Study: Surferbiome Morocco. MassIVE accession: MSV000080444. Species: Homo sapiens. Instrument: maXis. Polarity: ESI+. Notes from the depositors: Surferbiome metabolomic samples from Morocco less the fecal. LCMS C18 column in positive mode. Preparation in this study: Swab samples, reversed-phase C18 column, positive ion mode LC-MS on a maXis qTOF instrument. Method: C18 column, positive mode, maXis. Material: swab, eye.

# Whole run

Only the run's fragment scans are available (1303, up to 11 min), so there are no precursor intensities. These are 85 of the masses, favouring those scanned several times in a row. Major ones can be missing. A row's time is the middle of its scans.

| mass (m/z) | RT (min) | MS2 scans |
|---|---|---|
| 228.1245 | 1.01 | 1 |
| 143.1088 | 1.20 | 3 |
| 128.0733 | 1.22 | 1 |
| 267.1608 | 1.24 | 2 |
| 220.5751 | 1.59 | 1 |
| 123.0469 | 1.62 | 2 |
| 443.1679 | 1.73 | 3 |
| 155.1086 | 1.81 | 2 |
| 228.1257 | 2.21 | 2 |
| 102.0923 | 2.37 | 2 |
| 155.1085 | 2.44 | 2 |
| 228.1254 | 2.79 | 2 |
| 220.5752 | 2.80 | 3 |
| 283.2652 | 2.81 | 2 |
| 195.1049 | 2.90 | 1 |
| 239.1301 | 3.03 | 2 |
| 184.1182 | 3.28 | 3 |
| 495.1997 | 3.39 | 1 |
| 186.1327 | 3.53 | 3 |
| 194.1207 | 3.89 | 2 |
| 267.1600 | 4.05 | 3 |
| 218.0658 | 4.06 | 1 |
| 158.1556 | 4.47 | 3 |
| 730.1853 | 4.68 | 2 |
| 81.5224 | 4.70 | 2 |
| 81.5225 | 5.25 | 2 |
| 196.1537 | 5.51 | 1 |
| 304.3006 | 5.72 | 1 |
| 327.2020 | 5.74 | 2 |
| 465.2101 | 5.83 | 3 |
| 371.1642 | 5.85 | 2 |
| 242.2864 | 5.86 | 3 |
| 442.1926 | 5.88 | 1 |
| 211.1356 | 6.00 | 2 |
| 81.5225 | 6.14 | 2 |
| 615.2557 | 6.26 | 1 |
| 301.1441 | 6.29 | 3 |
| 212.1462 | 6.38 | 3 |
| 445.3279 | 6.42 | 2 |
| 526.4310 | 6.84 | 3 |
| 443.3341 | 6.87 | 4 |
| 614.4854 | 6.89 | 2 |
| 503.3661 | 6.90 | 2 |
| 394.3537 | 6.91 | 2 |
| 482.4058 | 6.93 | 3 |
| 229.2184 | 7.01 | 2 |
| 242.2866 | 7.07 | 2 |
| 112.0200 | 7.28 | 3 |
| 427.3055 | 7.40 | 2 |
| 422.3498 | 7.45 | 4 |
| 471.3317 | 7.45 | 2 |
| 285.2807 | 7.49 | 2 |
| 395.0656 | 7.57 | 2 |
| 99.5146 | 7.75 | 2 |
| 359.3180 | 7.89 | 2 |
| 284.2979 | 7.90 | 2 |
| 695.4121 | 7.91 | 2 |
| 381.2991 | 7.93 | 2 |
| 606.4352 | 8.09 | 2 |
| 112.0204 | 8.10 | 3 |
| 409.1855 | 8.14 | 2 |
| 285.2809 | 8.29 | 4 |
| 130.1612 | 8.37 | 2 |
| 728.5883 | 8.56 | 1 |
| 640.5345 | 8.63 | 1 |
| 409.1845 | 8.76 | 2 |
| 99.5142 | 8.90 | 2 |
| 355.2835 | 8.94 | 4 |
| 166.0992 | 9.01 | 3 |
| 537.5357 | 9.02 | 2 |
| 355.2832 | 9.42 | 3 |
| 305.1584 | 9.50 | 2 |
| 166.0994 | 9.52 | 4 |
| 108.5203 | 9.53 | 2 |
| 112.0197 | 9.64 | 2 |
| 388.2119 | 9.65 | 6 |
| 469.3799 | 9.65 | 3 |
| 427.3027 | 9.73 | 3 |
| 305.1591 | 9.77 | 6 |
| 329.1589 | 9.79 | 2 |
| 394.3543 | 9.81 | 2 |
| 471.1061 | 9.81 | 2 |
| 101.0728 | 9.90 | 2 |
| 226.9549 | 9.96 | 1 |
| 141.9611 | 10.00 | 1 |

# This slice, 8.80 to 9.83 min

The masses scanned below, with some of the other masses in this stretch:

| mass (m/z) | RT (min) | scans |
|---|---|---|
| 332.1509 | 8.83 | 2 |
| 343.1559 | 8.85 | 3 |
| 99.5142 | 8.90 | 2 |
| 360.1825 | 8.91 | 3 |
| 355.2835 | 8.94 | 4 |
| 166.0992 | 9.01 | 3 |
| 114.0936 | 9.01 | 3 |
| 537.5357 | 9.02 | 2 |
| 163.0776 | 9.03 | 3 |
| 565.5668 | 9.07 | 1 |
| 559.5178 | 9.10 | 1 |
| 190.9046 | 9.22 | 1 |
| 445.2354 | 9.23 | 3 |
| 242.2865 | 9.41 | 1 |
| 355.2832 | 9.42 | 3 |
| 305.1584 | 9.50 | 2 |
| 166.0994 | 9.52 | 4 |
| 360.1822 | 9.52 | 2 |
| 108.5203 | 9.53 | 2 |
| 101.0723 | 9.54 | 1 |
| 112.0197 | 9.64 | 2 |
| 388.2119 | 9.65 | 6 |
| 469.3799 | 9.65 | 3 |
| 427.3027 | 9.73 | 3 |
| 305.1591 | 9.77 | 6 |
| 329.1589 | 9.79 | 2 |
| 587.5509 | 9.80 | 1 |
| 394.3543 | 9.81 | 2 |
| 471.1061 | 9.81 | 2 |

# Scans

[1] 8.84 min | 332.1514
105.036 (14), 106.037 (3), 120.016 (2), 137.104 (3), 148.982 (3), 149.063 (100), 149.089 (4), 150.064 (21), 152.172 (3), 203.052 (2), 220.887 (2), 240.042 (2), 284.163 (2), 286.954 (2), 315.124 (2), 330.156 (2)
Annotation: The ion is C18H22NO5+. A better scan would help confirm this. Much of the strong signal is not assigned to this ion.

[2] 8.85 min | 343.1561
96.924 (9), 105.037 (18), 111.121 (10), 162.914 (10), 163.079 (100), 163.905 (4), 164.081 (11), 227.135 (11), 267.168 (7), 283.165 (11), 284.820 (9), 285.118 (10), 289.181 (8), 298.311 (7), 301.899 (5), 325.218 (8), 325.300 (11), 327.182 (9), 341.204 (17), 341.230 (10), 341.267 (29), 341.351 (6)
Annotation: Ion formula probably C20H23O5+. Much of the strong signal is not assigned to this ion.

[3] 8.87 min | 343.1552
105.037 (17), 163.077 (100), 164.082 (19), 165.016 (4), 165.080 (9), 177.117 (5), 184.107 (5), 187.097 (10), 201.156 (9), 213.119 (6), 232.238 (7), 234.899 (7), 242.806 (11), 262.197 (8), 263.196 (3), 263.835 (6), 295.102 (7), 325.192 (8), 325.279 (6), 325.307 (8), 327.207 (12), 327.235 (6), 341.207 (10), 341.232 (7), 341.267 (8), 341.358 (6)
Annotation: [M+H]+ of C20H22O5; best candidate, uncertain: Di(propylene glycol) dibenzoate, CC(COCC(C)OC(=O)c1ccccc1)OC(=O)c1ccccc1.
Ranked candidates for C20H22O5 [M+H]+: Di(propylene glycol) dibenzoate, CC(COCC(C)OC(=O)c1ccccc1)OC(=O)c1ccccc1, p=54% | 2-(2-benzoyloxypropoxy)propyl benzoate, CC(COC(=O)c1ccccc1)OCC(C)OC(=O)c1ccccc1, p=5% | not listed, p=41%

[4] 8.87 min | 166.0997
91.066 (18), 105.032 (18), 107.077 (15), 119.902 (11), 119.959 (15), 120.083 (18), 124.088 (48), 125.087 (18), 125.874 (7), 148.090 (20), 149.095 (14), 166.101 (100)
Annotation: Losses from the precursor: H2O to 148.090, C2H2O to 124.088. Ion C8H12N3O+, likely [M+H]+ of C8H11N3O; structure open. A better scan would help confirm this.

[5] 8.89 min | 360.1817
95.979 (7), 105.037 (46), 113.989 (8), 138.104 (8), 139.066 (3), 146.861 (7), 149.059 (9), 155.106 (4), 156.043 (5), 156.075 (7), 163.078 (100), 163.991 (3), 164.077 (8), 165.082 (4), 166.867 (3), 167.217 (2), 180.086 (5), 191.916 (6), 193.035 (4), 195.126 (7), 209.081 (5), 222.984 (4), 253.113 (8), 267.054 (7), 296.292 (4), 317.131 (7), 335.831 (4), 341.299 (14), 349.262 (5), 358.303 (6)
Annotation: Peaks explained: 195.126 C8H19O5+, 163.078 C10H11O2+. Ion formula probably C20H26NO5+.

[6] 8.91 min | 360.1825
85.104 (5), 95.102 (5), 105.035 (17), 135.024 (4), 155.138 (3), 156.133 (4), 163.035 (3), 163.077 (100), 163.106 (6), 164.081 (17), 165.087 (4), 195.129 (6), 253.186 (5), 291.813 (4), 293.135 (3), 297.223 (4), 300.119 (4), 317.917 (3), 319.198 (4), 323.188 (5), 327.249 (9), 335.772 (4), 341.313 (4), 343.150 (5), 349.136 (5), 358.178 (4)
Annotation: Ion formula probably C20H26NO5+. A better scan would help confirm this.

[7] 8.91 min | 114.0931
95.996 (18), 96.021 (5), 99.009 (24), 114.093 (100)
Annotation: The ion is C6H12NO+. A better scan would help confirm this.

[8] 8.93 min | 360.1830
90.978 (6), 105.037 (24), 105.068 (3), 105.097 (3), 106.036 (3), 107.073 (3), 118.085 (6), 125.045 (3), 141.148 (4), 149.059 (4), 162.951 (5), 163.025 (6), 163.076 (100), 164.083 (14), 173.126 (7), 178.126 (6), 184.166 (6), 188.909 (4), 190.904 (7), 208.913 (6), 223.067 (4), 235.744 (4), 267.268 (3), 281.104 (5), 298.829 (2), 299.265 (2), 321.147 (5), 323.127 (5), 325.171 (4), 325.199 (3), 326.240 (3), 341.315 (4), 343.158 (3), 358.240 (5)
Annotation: Fragments: 178.126 C11H16NO+, 163.076 C10H11O2+. The ion is C20H26NO5+.

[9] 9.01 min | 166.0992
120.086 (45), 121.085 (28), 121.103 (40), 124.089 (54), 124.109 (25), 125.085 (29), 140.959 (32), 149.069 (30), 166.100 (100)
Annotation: Losses from the precursor: C2H2O to 124.089. Ion formula probably C8H12N3O+. A better scan would help confirm this.

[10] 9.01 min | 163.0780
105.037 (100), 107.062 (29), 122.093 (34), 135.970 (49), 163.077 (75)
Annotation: Ion formula probably C10H11O2+. A better scan would help confirm this. Much of the strong signal is not assigned to this ion.

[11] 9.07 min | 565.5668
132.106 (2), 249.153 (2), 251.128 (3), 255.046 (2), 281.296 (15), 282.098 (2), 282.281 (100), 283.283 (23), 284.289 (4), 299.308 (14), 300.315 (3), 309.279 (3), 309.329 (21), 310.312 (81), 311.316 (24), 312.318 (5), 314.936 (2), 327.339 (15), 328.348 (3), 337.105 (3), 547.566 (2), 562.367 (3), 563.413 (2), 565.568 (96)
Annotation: [M+H]+ of C36H72N2O2; probably N-[2-(hexadecanoylamino)ethyl]octadecanamide, CCCCCCCCCCCCCCCCCC(=O)NCCNC(=O)CCCCCCCCCCCCCCC or a near isomer.

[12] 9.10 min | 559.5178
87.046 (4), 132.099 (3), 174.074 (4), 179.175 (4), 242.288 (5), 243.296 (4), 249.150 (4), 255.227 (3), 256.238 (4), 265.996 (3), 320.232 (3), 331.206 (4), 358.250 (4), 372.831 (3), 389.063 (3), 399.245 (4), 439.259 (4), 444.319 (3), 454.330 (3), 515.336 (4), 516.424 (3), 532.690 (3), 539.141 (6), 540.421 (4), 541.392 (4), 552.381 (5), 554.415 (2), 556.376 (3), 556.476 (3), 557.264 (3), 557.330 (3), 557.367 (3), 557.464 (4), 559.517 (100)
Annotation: The ion is C34H68N2NaO2+. This ion alone may not settle the call.

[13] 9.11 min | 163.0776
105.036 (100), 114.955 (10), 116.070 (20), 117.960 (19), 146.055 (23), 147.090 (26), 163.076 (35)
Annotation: Ion C10H11O2+, likely [M+H]+ of C10H10O2; structure open. A better scan would help confirm this.
Ranked candidates for C10H10O2 [M+H]+: Benzoylacetone, CC(=O)CC(=O)c1ccccc1, p=20% | Allyl benzoate, C=CCOC(=O)c1ccccc1, p=11% | [6-(2-methoxyethenyl)cyclohexa-2,4-dien-1-ylidene]methanone, COC=CC1C=CC=CC1=C=O, p=7% | not listed, p=62%

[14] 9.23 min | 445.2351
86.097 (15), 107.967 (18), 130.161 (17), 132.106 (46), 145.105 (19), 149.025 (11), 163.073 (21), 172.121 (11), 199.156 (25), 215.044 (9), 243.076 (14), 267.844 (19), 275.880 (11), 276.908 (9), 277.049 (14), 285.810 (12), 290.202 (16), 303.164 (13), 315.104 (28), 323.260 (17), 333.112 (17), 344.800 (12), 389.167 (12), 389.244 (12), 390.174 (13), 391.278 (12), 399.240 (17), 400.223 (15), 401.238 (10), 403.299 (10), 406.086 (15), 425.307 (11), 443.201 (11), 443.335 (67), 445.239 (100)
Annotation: Fragments with one fitting formula: 130.161 C8H20N+, 86.097 C5H12N+.

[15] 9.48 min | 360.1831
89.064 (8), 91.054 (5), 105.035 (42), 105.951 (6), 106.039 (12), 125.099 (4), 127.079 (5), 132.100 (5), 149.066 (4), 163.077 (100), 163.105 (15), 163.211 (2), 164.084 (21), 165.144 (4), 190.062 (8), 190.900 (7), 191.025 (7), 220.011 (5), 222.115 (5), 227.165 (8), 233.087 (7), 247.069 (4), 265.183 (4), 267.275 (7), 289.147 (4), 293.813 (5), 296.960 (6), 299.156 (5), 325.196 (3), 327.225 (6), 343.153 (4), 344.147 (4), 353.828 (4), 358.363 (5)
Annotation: The ion is C20H26NO5+.

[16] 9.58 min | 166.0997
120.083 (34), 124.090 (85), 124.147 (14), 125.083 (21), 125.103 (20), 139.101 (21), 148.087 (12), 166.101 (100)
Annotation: Losses from the precursor: C2H2O to 124.090. Ion C8H12N3O+, likely [M+H]+ of C8H11N3O; structure open. Much of the strong signal is not assigned to this ion.

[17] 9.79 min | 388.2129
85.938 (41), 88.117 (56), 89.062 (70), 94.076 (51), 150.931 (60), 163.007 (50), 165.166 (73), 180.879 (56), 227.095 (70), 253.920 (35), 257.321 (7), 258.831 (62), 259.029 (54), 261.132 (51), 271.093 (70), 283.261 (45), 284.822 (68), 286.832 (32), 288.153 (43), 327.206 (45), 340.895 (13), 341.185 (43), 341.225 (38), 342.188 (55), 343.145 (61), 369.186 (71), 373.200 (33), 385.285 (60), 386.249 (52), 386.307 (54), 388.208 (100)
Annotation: Fragments with one fitting formula: 165.166 C12H21+, 89.062 C4H9O2+.

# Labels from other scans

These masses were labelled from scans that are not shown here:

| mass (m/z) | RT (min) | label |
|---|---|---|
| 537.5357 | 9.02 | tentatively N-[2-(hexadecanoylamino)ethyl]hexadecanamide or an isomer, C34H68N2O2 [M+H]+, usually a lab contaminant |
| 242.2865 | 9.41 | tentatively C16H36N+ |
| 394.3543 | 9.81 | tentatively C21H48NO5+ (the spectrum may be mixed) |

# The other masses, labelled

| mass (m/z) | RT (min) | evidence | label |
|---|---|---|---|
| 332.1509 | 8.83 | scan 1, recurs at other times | probably C18H22NO5+ (the spectrum may be mixed) (perhaps background, or a peak's tail) |
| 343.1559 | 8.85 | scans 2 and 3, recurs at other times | tentatively Di(propylene glycol) dibenzoate, C20H22O5 [M+H]+, usually a lab contaminant (perhaps background, or a peak's tail) |
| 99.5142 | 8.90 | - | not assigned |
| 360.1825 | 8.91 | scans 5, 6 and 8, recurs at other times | tentatively C20H26NO5+ (perhaps background, or a peak's tail) |
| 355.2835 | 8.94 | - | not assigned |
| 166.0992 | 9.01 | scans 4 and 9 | probably C8H11N3O [M+H]+ |
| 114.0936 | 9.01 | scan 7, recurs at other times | probably C6H12NO+ (perhaps background, or a peak's tail) |
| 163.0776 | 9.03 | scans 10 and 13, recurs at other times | probably C10H10O2 [M+H]+ (perhaps background, or a peak's tail) |
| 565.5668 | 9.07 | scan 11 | likely N-[2-(hexadecanoylamino)ethyl]octadecanamide or an isomer, C36H72N2O2 [M+H]+, usually a lab contaminant |
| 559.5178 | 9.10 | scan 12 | probably C34H68N2NaO2+ |
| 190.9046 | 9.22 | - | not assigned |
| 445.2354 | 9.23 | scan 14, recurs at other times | not assigned (perhaps background, or a peak's tail) |
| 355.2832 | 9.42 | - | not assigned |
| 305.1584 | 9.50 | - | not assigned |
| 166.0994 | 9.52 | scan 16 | probably C8H11N3O [M+H]+ (the spectrum may be mixed) |
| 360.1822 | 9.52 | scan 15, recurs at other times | C20H26NO5+ (perhaps background, or a peak's tail) |
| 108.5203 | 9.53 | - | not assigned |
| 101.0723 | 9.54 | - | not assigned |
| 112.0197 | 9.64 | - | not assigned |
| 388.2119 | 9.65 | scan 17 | not assigned |
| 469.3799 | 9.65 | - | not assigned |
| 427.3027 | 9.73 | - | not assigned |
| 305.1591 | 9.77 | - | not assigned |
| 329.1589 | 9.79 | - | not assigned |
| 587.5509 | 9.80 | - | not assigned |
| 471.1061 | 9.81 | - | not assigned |